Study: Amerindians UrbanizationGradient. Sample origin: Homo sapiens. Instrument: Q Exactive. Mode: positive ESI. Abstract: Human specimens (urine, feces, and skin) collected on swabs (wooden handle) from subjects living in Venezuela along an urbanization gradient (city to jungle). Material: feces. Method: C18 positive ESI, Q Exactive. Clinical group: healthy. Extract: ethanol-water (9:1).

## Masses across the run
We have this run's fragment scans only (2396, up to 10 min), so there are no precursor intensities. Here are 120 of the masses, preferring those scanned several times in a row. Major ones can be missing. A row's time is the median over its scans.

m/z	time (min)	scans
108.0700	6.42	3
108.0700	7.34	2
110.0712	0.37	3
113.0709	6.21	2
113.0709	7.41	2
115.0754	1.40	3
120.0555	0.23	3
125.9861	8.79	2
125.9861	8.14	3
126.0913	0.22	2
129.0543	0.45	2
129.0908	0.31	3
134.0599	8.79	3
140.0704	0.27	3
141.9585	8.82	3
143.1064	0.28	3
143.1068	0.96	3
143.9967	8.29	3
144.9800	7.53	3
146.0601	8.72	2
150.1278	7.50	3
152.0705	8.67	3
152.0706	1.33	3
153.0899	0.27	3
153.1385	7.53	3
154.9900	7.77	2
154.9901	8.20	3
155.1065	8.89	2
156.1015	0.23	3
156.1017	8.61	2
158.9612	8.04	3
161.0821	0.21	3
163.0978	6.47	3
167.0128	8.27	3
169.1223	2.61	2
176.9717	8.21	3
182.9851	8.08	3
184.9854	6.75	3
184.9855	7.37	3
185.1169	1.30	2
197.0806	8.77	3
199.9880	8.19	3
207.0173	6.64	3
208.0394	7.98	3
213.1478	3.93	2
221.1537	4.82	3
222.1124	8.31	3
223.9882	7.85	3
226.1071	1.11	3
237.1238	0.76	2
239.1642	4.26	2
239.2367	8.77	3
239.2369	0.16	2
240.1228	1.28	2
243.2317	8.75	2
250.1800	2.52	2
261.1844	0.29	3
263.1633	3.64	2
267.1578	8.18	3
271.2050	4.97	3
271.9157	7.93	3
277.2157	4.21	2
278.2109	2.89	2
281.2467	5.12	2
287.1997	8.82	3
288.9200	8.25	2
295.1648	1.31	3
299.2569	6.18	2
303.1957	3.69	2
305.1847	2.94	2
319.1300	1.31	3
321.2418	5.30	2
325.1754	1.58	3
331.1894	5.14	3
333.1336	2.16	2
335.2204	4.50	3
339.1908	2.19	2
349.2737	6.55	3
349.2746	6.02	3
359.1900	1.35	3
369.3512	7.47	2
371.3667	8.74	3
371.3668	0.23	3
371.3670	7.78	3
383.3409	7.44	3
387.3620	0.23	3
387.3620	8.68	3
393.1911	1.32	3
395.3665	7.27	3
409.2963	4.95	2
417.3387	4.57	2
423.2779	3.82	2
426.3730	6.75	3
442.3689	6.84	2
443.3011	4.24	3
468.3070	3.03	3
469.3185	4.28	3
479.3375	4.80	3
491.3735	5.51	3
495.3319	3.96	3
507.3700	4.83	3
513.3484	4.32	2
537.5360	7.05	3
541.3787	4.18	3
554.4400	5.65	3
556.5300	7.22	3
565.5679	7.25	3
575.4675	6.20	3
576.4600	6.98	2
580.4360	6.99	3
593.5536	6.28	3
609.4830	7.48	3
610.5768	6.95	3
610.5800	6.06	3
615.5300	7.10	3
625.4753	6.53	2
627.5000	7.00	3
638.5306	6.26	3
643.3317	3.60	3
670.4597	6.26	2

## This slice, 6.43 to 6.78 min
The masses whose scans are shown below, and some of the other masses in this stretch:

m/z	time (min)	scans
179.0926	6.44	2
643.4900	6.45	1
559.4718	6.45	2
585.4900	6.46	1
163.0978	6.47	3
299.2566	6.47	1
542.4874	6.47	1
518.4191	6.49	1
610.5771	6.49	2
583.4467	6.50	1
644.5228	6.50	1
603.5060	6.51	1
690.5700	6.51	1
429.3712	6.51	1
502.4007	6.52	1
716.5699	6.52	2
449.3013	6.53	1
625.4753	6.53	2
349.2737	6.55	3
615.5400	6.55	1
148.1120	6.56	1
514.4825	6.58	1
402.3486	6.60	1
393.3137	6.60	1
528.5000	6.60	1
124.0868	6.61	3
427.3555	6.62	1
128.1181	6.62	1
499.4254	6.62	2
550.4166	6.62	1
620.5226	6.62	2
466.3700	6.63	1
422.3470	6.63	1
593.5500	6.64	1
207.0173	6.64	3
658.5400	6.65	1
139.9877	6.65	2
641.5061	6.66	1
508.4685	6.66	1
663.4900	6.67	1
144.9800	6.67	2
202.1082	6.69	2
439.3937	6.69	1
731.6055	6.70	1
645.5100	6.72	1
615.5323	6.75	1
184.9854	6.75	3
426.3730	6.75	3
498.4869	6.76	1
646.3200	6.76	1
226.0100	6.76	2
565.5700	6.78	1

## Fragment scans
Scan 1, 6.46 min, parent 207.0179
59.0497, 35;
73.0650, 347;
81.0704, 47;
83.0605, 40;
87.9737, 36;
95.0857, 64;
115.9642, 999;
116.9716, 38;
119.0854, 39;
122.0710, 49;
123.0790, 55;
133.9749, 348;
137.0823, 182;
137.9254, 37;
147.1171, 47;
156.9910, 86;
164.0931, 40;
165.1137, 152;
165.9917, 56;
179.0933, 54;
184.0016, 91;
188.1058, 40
Reads as inorganic or metal-containing ion. This scan alone may not settle the call.

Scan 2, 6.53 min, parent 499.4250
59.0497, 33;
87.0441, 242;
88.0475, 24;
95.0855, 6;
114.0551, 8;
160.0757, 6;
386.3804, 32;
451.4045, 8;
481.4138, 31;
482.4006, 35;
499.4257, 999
Neutral losses: NH3 to 482.4006, H2O to 481.4138. Likely formula C32H54N2O2 ([M+H]+, ion C32H55N2O2+). This scan alone may not settle the call.
Structure candidates for C32H54N2O2 [M+H]+, most likely first: N-behenoyl-5-hydroxytryptamide, CCCCCCCCCCCCCCCCCCCCCC(=O)NCCc1c[nH]c2ccc(O)cc12 0.31 | none of these 0.69

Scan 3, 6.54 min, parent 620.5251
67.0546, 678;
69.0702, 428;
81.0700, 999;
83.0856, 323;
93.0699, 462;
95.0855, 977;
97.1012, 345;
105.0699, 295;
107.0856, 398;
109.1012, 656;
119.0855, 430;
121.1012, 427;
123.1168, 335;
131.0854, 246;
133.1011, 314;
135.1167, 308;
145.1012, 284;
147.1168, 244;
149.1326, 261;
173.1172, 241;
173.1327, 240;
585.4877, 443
Neutral losses: H2O + NH3 to 585.4877. Fragment formulas: 95.0855 C7H11+, 81.0700 C6H9+, 67.0546 C5H7+. Ion formula probably C38H70NO5+.

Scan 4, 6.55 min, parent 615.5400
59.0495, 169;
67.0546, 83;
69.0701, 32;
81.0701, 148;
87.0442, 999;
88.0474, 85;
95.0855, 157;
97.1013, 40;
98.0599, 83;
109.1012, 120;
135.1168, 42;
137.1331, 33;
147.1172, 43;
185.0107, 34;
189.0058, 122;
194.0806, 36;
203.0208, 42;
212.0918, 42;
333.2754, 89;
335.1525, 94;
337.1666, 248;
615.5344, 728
Fragments with one fitting formula: 109.1012 C8H13+, 95.0855 C7H11+, 87.0442 C4H7O2+, 81.0701 C6H9+, 59.0495 C3H7O+. Formula: undetermined. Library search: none.

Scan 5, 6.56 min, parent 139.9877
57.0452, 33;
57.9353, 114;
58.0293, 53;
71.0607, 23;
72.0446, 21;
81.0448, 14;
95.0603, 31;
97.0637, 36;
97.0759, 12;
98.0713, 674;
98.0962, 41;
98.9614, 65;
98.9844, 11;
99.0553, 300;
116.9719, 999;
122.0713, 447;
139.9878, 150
Formula: undetermined. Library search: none.

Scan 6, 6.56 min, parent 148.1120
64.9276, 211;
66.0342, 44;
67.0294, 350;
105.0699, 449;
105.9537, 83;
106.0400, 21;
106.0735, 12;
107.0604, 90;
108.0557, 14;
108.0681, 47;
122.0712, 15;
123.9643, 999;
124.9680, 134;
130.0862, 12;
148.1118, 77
The ion is C10H14N+. This scan alone may not settle the call. Some main peaks are unassigned, so the spectrum may be mixed.

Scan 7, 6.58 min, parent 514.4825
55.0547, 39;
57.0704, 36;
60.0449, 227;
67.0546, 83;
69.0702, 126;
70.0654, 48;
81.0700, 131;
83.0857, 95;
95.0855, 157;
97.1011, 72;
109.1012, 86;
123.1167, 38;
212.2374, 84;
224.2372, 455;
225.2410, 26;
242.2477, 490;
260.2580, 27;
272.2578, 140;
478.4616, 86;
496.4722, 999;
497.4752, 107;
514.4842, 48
Neutral losses: H2O to 496.4722. Assigned product ions: 496.4722 C31H62NO3+, 272.2578 C16H34NO2+, 242.2477 C15H32NO+, 224.2372 C15H30N+, 95.0855 C7H11+, 60.0449 C2H6NO+. A weak lead: Cer 31:0;O3, C31H63NO4, [M+H]+.

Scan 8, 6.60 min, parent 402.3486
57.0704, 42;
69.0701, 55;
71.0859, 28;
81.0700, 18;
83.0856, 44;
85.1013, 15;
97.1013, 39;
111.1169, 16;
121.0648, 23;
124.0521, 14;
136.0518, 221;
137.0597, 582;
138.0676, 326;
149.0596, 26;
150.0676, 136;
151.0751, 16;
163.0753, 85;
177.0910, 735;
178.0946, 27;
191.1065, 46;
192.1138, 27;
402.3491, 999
Fragments with one fitting formula: 97.1013 C7H13+, 83.0856 C6H11+, 69.0701 C5H9+, 57.0704 C4H9+. Tentative formulas, best first: C23H49NO2P+, score 0.11. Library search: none.

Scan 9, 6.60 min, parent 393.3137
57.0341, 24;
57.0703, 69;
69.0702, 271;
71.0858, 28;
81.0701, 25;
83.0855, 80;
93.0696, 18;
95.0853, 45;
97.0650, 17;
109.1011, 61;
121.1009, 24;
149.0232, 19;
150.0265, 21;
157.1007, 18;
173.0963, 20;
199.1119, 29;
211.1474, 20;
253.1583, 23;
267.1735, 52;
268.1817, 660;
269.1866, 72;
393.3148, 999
[M+H]+ of C28H40O; best candidate, uncertain: Ergosta-4,6,8(14),22-tetraen-3-one, CC(C)C(C)C=CC(C)C1CCC2=C3C=CC4=CC(=O)CCC4(C)C3CCC21C.
Structure candidates for C28H40O [M+H]+, most likely first: Ergosta-4,6,8(14),22-tetraen-3-one, CC(C)C(C)C=CC(C)C1CCC2=C3C=CC4=CC(=O)CCC4(C)C3CCC21C 0.67 | none of these 0.33

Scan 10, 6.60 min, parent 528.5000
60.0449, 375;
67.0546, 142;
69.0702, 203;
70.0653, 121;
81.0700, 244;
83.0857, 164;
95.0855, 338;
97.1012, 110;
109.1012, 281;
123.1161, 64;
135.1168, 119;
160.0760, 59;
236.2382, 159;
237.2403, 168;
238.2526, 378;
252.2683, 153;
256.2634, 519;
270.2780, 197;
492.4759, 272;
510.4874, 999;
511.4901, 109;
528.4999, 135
Fragments: 510.4874 C32H64NO3+, 256.2634 C16H34NO+, 238.2526 C16H32N+, 60.0449 C2H6NO+. Likely formula C32H65NO4 ([M+H]+, ion C32H66NO4+). Class: Sphingolipids.

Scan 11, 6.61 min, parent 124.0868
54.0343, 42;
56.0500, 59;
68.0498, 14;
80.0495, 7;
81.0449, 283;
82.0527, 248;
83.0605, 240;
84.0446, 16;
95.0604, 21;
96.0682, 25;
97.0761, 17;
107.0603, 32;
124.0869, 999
Fragments: 107.0603 C6H7N2+, 95.0604 C5H7N2+, 83.0605 C4H7N2+, 81.0449 C4H5N2+, 56.0500 C3H6N+, 54.0343 C3H4N+. The ion is C6H10N3+.

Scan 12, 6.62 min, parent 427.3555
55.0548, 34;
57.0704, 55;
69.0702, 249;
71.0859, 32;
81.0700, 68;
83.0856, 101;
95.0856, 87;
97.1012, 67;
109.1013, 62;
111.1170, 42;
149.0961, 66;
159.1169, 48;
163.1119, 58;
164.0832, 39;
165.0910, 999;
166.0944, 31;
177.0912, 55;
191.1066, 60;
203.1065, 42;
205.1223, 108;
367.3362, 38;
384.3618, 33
Assigned ions: 205.1223 C13H17O2+, 165.0910 C10H13O2+, 69.0702 C5H9+. Tentatively CC(C)=CCCC(C)=CCCC(C)CCCC1(C)CCc2c(C)c(O)c(C)c(C)c2O1 or a related isomer (C29H46O2, [M+H]+).
Structure candidates for C29H46O2 [M+H]+, most likely first: CC(C)=CCCC(C)=CCCC(C)CCCC1(C)CCc2c(C)c(O)c(C)c(C)c2O1 0.30 | none of these 0.70

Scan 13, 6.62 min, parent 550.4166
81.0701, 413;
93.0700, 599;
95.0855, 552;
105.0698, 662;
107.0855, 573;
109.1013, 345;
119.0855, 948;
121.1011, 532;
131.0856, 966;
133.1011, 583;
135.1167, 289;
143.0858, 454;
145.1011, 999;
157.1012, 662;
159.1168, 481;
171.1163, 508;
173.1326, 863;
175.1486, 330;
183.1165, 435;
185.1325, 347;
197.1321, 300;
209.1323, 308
Fragments with one fitting formula: 173.1326 C13H17+, 145.1011 C11H13+, 131.0856 C10H11+, 119.0855 C9H11+, 105.0698 C8H9+. Formula: undetermined. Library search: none.

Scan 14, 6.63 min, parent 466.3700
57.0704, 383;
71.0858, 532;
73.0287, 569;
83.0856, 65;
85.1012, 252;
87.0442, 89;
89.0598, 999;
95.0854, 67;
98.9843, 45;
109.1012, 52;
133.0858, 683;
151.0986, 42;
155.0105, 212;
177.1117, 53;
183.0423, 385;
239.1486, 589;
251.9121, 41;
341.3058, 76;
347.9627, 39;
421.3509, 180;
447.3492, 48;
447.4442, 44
Neutral losses: CH3NO to 421.3509. Ion formula probably C24H52NO7+. This scan alone may not settle the call.

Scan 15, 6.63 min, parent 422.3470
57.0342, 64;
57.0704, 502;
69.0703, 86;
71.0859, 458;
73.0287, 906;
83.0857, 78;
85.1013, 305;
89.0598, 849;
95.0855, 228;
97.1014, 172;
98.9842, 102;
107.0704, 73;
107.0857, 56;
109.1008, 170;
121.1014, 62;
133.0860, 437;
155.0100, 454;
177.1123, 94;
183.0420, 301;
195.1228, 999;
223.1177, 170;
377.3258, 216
Assigned ions: 195.1228 C8H19O5+, 73.0287 C3H5O2+. Likely formula C22H44O6 ([M+NH4]+, ion C22H48NO6+). Class: Carboxylic acids and derivatives.
Structure candidates for C22H44O6 [M+NH4]+, most likely first: CCCCCCCCCCCCCOCCOCCOCCOCCOC=O (in silico) 0.20 | none of these 0.80

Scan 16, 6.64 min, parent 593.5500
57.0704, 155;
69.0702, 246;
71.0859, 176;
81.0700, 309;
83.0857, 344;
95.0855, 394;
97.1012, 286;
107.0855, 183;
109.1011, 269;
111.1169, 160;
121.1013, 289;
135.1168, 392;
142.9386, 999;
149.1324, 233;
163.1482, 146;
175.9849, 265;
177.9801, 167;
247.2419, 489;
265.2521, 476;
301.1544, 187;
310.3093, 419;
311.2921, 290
The ion is C38H73O4+. This ion alone may not settle the call.

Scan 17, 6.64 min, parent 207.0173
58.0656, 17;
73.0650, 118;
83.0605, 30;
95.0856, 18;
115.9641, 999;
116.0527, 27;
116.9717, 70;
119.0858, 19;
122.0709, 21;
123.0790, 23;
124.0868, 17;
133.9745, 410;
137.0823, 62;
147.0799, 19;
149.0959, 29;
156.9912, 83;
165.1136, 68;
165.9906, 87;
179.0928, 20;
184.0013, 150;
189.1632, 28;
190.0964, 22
Reads as inorganic or metal-containing ion. This scan alone may not settle the call.

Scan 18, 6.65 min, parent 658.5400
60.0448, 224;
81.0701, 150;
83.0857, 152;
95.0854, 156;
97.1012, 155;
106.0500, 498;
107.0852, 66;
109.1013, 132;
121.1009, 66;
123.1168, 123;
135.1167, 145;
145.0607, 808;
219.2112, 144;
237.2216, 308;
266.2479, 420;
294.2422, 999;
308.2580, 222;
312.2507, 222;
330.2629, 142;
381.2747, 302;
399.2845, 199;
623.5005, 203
Neutral losses: H2O + NH3 to 623.5005. Peaks explained: 294.2422 C18H32NO2+, 145.0607 C5H9N2O3+, 106.0500 C3H8NO3+. Tentatively CCCCCCCCCCCCCCCCCCC(=O)OC(CCCCC)CCCCCC(=O)NCC(=O)NC(CO)C(=O)O or a related isomer (C36H68N2O7, [M+NH4]+).

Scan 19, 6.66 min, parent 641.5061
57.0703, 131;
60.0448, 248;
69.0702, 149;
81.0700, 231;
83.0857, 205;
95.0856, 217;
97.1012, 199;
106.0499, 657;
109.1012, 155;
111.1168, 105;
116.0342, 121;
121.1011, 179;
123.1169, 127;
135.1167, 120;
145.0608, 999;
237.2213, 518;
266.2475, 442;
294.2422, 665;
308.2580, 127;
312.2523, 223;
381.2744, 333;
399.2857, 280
Peaks explained: 294.2422 C18H32NO2+, 145.0608 C5H9N2O3+. Likely formula C36H68N2O7 ([M+H]+, ion C36H69N2O7+).
Structure candidates for C36H68N2O7 [M+H]+, most likely first: CC(C)CCCCCCCCCCCC(=O)OC(CCCCCCCCCCC(C)C)CC(=O)NCC(=O)NC(CO)C(=O)O 0.10 | Topostin D (D640), CCCCCCCCCCCCCC(CC(=O)NCC(=O)NC(CO)C(=O)O)OC(=O)CCCCCCCCCCCC(C)C 0.08 | none of these 0.82

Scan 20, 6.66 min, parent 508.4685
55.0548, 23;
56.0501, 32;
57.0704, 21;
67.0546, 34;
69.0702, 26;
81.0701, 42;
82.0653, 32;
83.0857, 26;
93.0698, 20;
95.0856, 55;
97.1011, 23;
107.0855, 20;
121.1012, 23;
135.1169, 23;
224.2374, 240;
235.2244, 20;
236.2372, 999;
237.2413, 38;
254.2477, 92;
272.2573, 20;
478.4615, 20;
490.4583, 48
Ion formula probably C32H62NO3+. This scan alone may not settle the call.

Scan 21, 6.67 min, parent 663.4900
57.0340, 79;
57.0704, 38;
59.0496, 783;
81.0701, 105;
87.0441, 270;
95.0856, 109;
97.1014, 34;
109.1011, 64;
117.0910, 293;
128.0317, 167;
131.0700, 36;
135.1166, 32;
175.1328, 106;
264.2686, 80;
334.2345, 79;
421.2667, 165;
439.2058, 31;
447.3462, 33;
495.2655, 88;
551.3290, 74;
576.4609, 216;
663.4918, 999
Appears at about the same time as scan 19, and together they fit one molecule, C36H68N2O7, as [M+H]+ there and [M+Na]+ here. That would make the ion C36H68N2NaO7+.
Structure candidates for C36H68N2O7 [M+Na]+, most likely first: CC(C)CCCCCCCCCCCC(=O)OC(CCCCCCCCCCC(C)C)CC(=O)NCC(=O)NC(CO)C(=O)O 0.14 | Topostin D (D640), CCCCCCCCCCCCCC(CC(=O)NCC(=O)NC(CO)C(=O)O)OC(=O)CCCCCCCCCCCC(C)C 0.04 | none of these 0.82

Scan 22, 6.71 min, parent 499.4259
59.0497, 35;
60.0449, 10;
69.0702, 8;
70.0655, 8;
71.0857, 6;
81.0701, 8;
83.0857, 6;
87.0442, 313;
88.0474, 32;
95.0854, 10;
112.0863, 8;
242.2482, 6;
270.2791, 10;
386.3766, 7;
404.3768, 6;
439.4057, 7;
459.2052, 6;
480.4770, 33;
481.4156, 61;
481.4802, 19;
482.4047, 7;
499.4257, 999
Neutral losses: H2O to 481.4156. Ion formula probably C32H55N2O2+. This scan alone may not settle the call.
Structure candidates for C32H54N2O2 [M+H]+, most likely first: N-behenoyl-5-hydroxytryptamide, CCCCCCCCCCCCCCCCCCCCCC(=O)NCCc1c[nH]c2ccc(O)cc12 0.27 | none of these 0.73

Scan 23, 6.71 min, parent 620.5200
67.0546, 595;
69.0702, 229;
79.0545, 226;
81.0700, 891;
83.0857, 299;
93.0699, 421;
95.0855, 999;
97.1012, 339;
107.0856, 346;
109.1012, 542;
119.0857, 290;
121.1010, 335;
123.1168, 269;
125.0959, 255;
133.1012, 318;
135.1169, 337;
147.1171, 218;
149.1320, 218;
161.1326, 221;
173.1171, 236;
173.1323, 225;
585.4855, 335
Neutral losses: H2O + NH3 to 585.4855. Ion formula probably C38H70NO5+.

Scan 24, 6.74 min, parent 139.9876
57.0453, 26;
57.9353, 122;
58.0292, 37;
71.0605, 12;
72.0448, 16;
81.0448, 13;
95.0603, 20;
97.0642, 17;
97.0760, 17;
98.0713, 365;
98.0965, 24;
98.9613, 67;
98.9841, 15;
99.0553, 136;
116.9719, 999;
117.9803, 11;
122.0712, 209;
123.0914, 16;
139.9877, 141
Reads as inorganic or metal-containing ion. This scan alone may not settle the call.

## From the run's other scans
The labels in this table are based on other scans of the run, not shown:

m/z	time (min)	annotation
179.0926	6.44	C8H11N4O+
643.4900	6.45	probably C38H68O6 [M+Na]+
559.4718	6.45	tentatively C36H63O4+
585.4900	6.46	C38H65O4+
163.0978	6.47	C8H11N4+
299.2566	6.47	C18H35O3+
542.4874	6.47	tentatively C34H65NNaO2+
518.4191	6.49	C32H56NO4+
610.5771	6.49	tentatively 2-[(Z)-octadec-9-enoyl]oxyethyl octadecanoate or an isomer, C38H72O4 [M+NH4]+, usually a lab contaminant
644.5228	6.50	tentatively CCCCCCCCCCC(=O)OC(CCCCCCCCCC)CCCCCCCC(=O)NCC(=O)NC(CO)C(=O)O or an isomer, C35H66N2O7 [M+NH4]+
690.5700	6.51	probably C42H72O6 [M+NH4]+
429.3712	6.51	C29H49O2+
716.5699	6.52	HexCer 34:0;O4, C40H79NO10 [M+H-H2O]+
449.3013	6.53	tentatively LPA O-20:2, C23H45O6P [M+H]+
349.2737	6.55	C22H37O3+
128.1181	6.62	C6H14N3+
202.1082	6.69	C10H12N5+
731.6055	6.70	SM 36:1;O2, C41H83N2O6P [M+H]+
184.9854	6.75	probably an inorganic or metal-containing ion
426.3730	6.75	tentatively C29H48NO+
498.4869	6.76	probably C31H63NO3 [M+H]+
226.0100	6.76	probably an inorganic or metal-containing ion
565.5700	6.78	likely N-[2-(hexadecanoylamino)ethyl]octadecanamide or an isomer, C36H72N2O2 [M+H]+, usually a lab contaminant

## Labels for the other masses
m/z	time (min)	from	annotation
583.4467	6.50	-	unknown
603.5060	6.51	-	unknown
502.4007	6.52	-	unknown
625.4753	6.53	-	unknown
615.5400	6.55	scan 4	unknown
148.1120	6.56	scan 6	probably C10H14N+ (the spectrum may be mixed)
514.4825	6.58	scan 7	tentatively Cer 31:0;O3, C31H63NO4 [M+H]+
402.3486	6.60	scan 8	unknown
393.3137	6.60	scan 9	tentatively Ergosta-4,6,8(14),22-tetraen-3-one, C28H40O [M+H]+
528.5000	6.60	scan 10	probably C32H65NO4 [M+H]+
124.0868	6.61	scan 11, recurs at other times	C6H10N3+ (perhaps background, or a peak's tail)
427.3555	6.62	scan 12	tentatively CC(C)=CCCC(C)=CCCC(C)CCCC1(C)CCc2c(C)c(O)c(C)c(C)c2O1 or an isomer, C29H46O2 [M+H]+
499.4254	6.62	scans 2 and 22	probably C32H54N2O2 [M+H]+
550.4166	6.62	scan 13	unknown
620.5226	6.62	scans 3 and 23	tentatively C38H70NO5+
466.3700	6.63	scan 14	tentatively C24H52NO7+
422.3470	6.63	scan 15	probably C22H44O6 [M+NH4]+
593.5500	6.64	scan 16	probably C38H73O4+
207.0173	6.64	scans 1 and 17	probably an inorganic or metal-containing ion
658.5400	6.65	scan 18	tentatively CCCCCCCCCCCCCCCCCCC(=O)OC(CCCCC)CCCCCC(=O)NCC(=O)NC(CO)C(=O)O or an isomer, C36H68N2O7 [M+NH4]+
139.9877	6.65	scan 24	probably an inorganic or metal-containing ion
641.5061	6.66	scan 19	probably C36H68N2O7 [M+H]+
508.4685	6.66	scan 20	tentatively C32H62NO3+
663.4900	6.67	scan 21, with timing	probably [M+Na]+ of the molecule that gives 641.5061 (C36H68N2O7)
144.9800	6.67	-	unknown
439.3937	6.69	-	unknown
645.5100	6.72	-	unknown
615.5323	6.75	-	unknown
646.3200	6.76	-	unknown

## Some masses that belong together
- At 6.66 min, 2 masses probably come from one molecule, C36H68N2O7: 641.5061 [M+H]+ and 663.4900 [M+Na]+.